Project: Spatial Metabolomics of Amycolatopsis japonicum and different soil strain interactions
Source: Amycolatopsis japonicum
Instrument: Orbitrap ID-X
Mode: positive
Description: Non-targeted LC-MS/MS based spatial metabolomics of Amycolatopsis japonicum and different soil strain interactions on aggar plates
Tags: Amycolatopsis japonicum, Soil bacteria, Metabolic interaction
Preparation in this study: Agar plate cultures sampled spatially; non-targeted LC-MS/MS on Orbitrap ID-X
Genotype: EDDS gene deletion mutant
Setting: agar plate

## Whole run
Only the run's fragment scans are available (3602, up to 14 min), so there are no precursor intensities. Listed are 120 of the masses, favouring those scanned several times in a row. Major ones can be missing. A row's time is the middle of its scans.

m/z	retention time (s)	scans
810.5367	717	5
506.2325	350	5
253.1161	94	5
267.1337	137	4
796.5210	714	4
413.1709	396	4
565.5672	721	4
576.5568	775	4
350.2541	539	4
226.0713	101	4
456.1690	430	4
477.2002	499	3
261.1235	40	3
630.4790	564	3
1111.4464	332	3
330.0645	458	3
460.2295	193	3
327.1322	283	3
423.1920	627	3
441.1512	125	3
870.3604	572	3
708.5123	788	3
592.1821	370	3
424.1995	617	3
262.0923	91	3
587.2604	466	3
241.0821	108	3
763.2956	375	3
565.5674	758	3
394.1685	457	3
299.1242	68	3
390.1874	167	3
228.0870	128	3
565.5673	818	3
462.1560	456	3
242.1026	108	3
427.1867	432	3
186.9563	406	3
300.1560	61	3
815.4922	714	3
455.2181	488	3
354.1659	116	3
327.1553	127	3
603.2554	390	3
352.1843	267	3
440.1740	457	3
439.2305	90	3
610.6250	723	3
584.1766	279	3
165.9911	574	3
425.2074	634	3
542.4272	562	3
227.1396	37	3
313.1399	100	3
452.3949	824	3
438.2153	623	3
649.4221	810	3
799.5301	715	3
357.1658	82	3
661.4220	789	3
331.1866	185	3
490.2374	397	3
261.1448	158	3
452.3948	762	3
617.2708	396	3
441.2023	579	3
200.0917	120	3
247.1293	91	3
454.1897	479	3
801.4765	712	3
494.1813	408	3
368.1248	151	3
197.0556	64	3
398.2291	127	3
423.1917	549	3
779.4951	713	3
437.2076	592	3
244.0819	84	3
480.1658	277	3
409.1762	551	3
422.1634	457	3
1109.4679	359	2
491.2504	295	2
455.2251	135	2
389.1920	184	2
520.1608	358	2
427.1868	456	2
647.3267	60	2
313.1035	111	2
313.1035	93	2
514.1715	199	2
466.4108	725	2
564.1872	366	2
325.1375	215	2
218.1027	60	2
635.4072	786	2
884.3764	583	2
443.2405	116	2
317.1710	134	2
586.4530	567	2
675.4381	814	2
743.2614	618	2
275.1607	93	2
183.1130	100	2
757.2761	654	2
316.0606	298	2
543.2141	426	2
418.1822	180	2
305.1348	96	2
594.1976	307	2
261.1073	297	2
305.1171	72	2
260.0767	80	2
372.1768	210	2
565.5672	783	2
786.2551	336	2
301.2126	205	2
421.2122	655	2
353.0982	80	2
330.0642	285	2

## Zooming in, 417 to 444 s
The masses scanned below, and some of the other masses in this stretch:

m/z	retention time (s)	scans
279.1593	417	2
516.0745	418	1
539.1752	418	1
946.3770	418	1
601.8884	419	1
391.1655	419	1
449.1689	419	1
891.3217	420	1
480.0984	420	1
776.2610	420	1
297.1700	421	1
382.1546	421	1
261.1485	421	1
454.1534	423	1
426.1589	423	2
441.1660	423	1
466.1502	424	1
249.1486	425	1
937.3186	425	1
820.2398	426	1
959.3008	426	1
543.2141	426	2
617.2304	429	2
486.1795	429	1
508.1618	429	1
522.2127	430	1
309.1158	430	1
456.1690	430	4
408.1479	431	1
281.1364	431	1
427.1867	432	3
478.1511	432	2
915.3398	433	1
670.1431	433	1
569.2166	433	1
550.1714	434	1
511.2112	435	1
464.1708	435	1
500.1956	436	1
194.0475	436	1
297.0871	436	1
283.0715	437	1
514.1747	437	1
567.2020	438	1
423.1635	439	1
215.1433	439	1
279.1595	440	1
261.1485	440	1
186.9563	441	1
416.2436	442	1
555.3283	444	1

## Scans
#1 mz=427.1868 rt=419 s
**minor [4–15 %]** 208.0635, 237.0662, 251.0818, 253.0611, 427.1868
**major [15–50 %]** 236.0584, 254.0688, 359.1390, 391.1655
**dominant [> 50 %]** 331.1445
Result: Composition C23H27N2O6+; not identified further. Likely class: Diazanaphthalenes.
Annotated peaks:
  208.0635 = C13H8N2O+•
  236.0584 = C14H8N2O2+•
  237.0662 = C14H9N2O2+
  251.0818 = C15H11N2O2+
  253.0611 = C14H9N2O3+
  254.0688 = C14H10N2O3+•
  331.1445 = C21H19N2O2+
  359.1390 = C22H19N2O3+
  391.1655 = C23H23N2O4+
  427.1868 = C23H27N2O6+ precursor

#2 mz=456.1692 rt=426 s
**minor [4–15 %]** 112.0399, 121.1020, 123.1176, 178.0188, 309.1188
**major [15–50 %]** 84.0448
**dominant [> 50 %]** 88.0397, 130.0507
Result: Low-mass fragments fit 88.0397 C3H6NO2+, 84.0448 C4H6NO+. Commonly read as 84.0448 (glutamate or glutamine fragment), though other structures fit. Formula: undetermined. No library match.

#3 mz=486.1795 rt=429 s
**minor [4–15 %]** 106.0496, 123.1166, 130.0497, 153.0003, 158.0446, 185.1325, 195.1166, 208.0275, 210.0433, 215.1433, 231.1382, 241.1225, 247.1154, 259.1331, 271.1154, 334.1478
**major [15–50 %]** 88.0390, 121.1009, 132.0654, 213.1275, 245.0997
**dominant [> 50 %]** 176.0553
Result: Formula candidates: C22H32NO9S+, score 0.82. If C22H32NO9S+: fragment formulas: 334.1478 C18H24NO3S+, 271.1154 C17H19OS+, 259.1331 C16H19O3+, 247.1154 C15H19OS+, 245.0997 C15H17OS+, 241.1225 C16H17O2+, 231.1382 C15H19O2+, 215.1433 C15H19O+, 213.1275 C15H17O+, 210.0433 C6H12NO5S+, 208.0275 C6H10NO5S+, 195.1166 C15H15+, 185.1325 C14H17+, 176.0553 C6H10NO5+, 158.0446 C6H8NO4+, 153.0003 C7H5O2S+, 123.1166 C9H15+, 121.1009 C9H13+. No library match.

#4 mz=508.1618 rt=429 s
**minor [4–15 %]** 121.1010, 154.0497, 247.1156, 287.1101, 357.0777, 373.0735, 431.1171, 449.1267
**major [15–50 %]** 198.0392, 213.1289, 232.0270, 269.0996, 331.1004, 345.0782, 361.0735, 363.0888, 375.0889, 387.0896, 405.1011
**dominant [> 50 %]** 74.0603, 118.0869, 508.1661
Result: Low-mass fragments fit 154.0497 C7H8NO3+, 121.1010 C9H13+, 74.0603 C3H8NO+. Formula: undetermined. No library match.

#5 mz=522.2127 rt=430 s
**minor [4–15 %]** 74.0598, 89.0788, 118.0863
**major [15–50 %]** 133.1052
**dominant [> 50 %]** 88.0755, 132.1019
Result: [M+H]+ of C29H31NO8, probably Desacetylravidomycin, C=Cc1cc(OC)c2c(c1)c(=O)oc1c2cc(OC)c2c(O)ccc(C3OC(C)C(O)C(N(C)C)C3O)c21. Likely class: Naphthopyrans.
Chance of each structure for C29H31NO8 [M+H]+:
  Desacetylravidomycin, C=Cc1cc(OC)c2c(c1)c(=O)oc1c2cc(OC)c2c(O)ccc(C3OC(C)C(O)C(N(C)C)C3O)c21, p=0.70
  something else, p=0.30
Annotated peaks:
  74.0598 = C3H8NO+
  88.0755 = C4H10NO+
  118.0863 = C5H12NO2+
  132.1019 = C6H14NO2+

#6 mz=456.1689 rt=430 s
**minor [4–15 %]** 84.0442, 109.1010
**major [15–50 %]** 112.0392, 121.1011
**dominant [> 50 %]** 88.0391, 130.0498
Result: Formula candidates: C21H30NO8S+, score 0.81. If C21H30NO8S+: assigned product ions: 121.1011 C9H13+, 109.1010 C8H13+. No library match.

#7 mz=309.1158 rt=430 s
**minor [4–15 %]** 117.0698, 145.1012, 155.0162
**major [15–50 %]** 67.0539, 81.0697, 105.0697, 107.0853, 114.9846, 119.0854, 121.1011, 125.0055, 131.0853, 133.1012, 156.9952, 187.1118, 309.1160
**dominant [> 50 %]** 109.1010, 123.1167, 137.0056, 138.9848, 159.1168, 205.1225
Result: Ion formula probably C16H21O4S+.
Annotated peaks:
  67.0539 = C5H7+
  81.0697 = C6H9+
  105.0697 = C8H9+
  107.0853 = C8H11+
  109.1010 = C8H13+
  114.9846 = C4H3O2S+
  117.0698 = C9H9+
  119.0854 = C9H11+
  121.1011 = C9H13+
  123.1167 = C9H15+
  125.0055 = C6H5OS+
  131.0853 = C10H11+
  133.1012 = C10H13+
  137.0056 = C7H5OS+
  145.1012 = C11H13+
  155.0162 = C7H7O2S+
  156.9952 = C6H5O3S+
  159.1168 = C12H15+
  187.1118 = C13H15O+
  205.1225 = C13H17O2+
  309.1160 = C16H21O4S+ precursor

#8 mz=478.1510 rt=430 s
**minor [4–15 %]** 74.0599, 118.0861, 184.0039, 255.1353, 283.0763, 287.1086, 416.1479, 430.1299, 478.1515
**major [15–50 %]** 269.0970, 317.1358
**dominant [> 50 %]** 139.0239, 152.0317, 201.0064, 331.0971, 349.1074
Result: Precursor loses C5H7NO3 to 349.1074. Low-mass fragments fit 118.0861 C5H12NO2+, 74.0599 C3H8NO+. Formula candidates: C21H29NNaO8S+, score 0.09. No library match.

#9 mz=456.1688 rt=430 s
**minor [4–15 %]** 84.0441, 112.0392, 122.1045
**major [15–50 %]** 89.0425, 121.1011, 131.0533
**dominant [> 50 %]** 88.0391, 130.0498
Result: Low-mass fragments fit 130.0498 C5H8NO3+, 121.1011 C9H13+, 112.0392 C5H6NO2+, 88.0391 C3H6NO2+, 84.0441 C4H6NO+. Formula candidates: C24H27ClN3O4+, score 0.27; C21H30NO8S+, score 0.14. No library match.

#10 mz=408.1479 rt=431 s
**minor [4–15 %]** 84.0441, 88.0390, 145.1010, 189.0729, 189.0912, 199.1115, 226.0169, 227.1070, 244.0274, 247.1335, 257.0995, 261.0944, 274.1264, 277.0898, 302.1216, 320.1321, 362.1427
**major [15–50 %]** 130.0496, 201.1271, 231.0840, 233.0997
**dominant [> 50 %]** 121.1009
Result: C20H26NO6S+; most likely C20H25NO6S as [M+H]+. No structure assigned. Likely class: Carboxylic acids and derivatives.
Annotated peaks:
  84.0441 = C4H6NO+
  88.0390 = C3H6NO2+
  121.1009 = C9H13+
  130.0496 = C5H8NO3+
  145.1010 = C11H13+
  189.0729 = C12H13S+
  189.0912 = C12H13O2+
  199.1115 = C14H15O+
  201.1271 = C14H17O+
  226.0169 = C9H8NO4S+
  227.1070 = C15H15O2+
  231.0840 = C14H15OS+
  233.0997 = C14H17OS+
  244.0274 = C9H10NO5S+
  247.1335 = C15H19O3+
  257.0995 = C16H17OS+
  261.0944 = C15H17O2S+
  274.1264 = C16H20NOS+
  277.0898 = C15H17O3S+
  302.1216 = C17H20NO2S+
  320.1321 = C17H22NO3S+
  362.1427 = C19H24NO4S+

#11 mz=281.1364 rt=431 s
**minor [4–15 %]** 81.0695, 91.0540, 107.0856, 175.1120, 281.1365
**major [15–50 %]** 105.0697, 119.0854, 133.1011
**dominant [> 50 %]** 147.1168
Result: Low-mass fragments fit 147.1168 C11H15+, 133.1011 C10H13+, 119.0854 C9H11+, 105.0697 C8H9+, 91.0540 C7H7+. Formula candidates: C19H21S+, score 0.22; C13H22NaO5+, score 0.17. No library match.

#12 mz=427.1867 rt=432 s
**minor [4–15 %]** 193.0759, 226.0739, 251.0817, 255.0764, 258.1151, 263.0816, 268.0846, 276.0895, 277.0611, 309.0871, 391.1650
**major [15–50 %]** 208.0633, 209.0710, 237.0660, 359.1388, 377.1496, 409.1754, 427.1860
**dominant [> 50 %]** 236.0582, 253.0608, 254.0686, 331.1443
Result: C23H27N2O6+; most likely C23H26N2O6 as [M+H]+. No structure assigned. Likely class: Diazanaphthalenes.
Annotated peaks:
  193.0759 = C13H9N2+
  208.0633 = C13H8N2O+•
  209.0710 = C13H9N2O+
  236.0582 = C14H8N2O2+•
  237.0660 = C14H9N2O2+
  251.0817 = C15H11N2O2+
  253.0608 = C14H9N2O3+
  254.0686 = C14H10N2O3+•
  255.0764 = C14H11N2O3+
  263.0816 = C16H11N2O2+
  309.0871 = C17H13N2O4+
  331.1443 = C21H19N2O2+
  359.1388 = C22H19N2O3+
  377.1496 = C22H21N2O4+
  391.1650 = C23H23N2O4+
  409.1754 = C23H25N2O5+
  427.1860 = C23H27N2O6+ precursor

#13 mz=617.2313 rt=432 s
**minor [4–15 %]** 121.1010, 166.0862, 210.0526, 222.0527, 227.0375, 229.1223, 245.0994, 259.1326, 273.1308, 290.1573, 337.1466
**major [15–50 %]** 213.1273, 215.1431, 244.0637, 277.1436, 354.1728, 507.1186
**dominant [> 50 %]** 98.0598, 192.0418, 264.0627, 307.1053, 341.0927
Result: Low-mass fragments fit 121.1010 C9H13+, 98.0598 C5H8NO+. Formula: undetermined. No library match.

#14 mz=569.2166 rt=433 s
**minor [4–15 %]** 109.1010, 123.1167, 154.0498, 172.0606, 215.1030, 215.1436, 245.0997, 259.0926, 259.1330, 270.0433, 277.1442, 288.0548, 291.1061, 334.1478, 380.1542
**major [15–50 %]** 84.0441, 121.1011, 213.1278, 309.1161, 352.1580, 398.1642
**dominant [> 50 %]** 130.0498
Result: Low-mass fragments fit 172.0606 C7H10NO4+, 154.0498 C7H8NO3+, 130.0498 C5H8NO3+, 123.1167 C9H15+, 121.1011 C9H13+, 109.1010 C8H13+, 84.0441 C4H6NO+. Commonly read as 84.0441 (glutamate or glutamine fragment), though other structures fit. Formula: undetermined. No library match.

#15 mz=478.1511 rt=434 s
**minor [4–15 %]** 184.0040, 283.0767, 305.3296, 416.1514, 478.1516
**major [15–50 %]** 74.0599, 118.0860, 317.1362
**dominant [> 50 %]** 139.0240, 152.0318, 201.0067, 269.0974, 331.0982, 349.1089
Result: Precursor loses C5H7NO3 to 349.1089. Low-mass fragments fit 118.0860 C5H12NO2+, 74.0599 C3H8NO+. Formula candidates: C21H29NNaO8S+, score 0.08. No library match.

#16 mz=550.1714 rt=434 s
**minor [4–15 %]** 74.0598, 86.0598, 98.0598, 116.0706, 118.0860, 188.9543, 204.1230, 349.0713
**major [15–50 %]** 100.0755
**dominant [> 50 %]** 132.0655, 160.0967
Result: Formula candidates: C29H28NO10+, score 0.86. If C29H28NO10+: fragment formulas: 349.0713 C20H13O6+, 204.1230 C9H18NO4+, 160.0967 C7H14NO3+, 132.0655 C5H10NO3+, 118.0860 C5H12NO2+, 116.0706 C5H10NO2+, 100.0755 C5H10NO+, 98.0598 C5H8NO+, 86.0598 C4H8NO+, 74.0598 C3H8NO+. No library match.

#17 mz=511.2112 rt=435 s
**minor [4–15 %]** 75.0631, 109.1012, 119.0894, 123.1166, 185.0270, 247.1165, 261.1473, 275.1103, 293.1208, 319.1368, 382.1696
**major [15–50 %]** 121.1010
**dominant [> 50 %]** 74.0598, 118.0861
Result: Formula candidates: C24H35N2O8S+, score 0.54. If C24H35N2O8S+: assigned ions: 319.1368 C18H23O3S+, 293.1208 C16H21O3S+, 275.1103 C16H19O2S+, 185.0270 C8H9O3S+, 123.1166 C9H15+, 121.1010 C9H13+, 118.0861 C5H12NO2+, 109.1012 C8H13+, 74.0598 C3H8NO+. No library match.

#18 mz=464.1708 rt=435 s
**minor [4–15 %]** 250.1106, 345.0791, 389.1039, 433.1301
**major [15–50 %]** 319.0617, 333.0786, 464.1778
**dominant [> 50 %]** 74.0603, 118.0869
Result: Tentatively Mayamycin, CNC1CC(c2c(O)c3c(c4c(O)cc(C)cc24)C(=O)c2cccc(O)c2C3=O)OC(C)C1O (C26H25NO7, [M+H]+).
Chance of each structure for C26H25NO7 [M+H]+:
  Mayamycin, CNC1CC(c2c(O)c3c(c4c(O)cc(C)cc24)C(=O)c2cccc(O)c2C3=O)OC(C)C1O, p=0.58
  something else, p=0.42
Annotated peaks:
  74.0603 = C3H8NO+
  118.0869 = C5H12NO2+

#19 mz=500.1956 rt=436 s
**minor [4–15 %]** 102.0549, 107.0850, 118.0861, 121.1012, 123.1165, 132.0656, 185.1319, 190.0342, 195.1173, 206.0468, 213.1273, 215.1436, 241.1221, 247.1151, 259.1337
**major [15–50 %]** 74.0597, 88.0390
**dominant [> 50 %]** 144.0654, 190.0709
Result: Low-mass fragments fit 144.0654 C6H10NO3+, 132.0656 C5H10NO3+, 123.1165 C9H15+, 121.1012 C9H13+, 118.0861 C5H12NO2+, 102.0549 C4H8NO2+, 88.0390 C3H6NO2+, 74.0597 C3H8NO+. Formula candidates: C23H34NO9S+, score 0.42; C17H35NNaO14+, score 0.18. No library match.

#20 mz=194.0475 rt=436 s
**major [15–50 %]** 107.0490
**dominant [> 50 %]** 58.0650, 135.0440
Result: Low-mass fragments fit 58.0650 C3H8N+. Formula: undetermined. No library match.

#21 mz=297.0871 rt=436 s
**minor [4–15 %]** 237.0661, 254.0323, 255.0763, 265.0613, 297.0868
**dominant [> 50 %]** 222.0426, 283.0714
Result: Tentatively Phencomycin methyl ester, COC(=O)c1cccc2nc3c(C(=O)OC)cccc3nc12 or a related isomer (C16H12N2O4, [M+H]+). Likely class: Diazanaphthalenes.
Chance of each structure for C16H12N2O4 [M+H]+:
  Phencomycin methyl ester, COC(=O)c1cccc2nc3c(C(=O)OC)cccc3nc12, p=0.27
  dimethyl phenazine-1,9-dicarboxylate, COC(=O)c1cccc2nc3cccc(C(=O)OC)c3nc12, p=0.04
  something else, p=0.69
Annotated peaks:
  237.0661 = C14H9N2O2+
  255.0763 = C14H11N2O3+
  265.0613 = C15H9N2O3+
  283.0714 = C15H11N2O4+
  297.0868 = C16H13N2O4+ precursor

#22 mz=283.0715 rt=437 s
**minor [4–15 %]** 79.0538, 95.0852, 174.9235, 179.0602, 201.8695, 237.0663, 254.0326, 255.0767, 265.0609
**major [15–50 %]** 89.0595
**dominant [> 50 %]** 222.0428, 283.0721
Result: Composition C15H11N2O4+; not identified further. Likely class: Diazanaphthalenes. May be an in-source fragment.
Annotated peaks:
  179.0602 = C12H7N2+
  237.0663 = C14H9N2O2+
  255.0767 = C14H11N2O3+
  265.0609 = C15H9N2O3+
  283.0721 = C15H11N2O4+ precursor

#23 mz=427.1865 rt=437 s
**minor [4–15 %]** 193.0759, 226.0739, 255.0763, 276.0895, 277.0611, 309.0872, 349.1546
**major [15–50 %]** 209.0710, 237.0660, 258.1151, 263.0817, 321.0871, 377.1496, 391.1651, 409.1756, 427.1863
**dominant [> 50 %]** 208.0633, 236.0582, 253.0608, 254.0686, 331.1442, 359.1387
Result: C23H27N2O6+; most likely C23H26N2O6 as [M+H]+. No structure assigned. Likely class: Diazanaphthalenes.
Annotated peaks:
  193.0759 = C13H9N2+
  208.0633 = C13H8N2O+•
  209.0710 = C13H9N2O+
  236.0582 = C14H8N2O2+•
  237.0660 = C14H9N2O2+
  253.0608 = C14H9N2O3+
  254.0686 = C14H10N2O3+•
  255.0763 = C14H11N2O3+
  258.1151 = C18H14N2+•
  263.0817 = C16H11N2O2+
  276.0895 = C17H12N2O2+•
  309.0872 = C17H13N2O4+
  331.1442 = C21H19N2O2+
  349.1546 = C21H21N2O3+
  359.1387 = C22H19N2O3+
  377.1496 = C22H21N2O4+
  391.1651 = C23H23N2O4+
  409.1756 = C23H25N2O5+
  427.1863 = C23H27N2O6+ precursor

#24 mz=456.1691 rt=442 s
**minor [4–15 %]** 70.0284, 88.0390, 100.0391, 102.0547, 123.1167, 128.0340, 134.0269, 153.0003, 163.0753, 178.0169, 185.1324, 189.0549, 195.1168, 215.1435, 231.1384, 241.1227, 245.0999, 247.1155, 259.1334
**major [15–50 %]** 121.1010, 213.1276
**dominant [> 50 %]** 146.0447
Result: Formula candidates: C21H30NO8S+, score 0.81. If C21H30NO8S+: fragment formulas: 259.1334 C16H19O3+, 247.1155 C15H19OS+, 245.0999 C15H17OS+, 241.1227 C16H17O2+, 231.1384 C15H19O2+, 215.1435 C15H19O+, 213.1276 C15H17O+, 195.1168 C15H15+, 189.0549 C11H9O3+, 185.1324 C14H17+, 178.0169 C5H8NO4S+, 163.0753 C10H11O2+, 153.0003 C7H5O2S+, 123.1167 C9H15+, 121.1010 C9H13+. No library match.

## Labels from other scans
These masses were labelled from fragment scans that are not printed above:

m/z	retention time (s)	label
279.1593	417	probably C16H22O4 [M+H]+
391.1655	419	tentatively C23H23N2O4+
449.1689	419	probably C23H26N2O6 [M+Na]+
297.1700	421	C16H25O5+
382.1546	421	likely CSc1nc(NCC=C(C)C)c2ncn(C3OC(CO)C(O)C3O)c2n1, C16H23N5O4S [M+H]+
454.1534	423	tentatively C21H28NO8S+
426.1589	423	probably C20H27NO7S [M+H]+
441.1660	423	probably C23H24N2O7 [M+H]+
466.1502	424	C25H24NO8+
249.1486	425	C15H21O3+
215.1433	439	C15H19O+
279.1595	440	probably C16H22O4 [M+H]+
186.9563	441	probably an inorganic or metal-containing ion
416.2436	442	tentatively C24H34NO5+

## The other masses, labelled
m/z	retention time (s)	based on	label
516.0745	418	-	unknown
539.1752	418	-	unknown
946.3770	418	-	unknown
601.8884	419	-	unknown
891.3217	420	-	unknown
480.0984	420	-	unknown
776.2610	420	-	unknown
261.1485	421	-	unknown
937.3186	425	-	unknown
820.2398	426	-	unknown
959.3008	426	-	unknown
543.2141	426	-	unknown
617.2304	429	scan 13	unknown
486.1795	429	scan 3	unknown
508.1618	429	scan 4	unknown
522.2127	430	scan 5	likely Desacetylravidomycin, C29H31NO8 [M+H]+
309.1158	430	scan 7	tentatively C16H21O4S+
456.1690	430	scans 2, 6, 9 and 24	unknown
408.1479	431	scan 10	probably C20H25NO6S [M+H]+
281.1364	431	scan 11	unknown
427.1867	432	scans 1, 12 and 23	probably C23H26N2O6 [M+H]+
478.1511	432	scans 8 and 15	unknown
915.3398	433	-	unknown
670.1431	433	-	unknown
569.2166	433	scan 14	unknown
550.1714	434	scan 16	unknown
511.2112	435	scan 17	unknown
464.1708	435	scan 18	tentatively Mayamycin, C26H25NO7 [M+H]+
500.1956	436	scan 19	unknown
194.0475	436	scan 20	unknown
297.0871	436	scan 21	tentatively Phencomycin methyl ester or an isomer, C16H12N2O4 [M+H]+
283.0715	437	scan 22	C15H11N2O4+
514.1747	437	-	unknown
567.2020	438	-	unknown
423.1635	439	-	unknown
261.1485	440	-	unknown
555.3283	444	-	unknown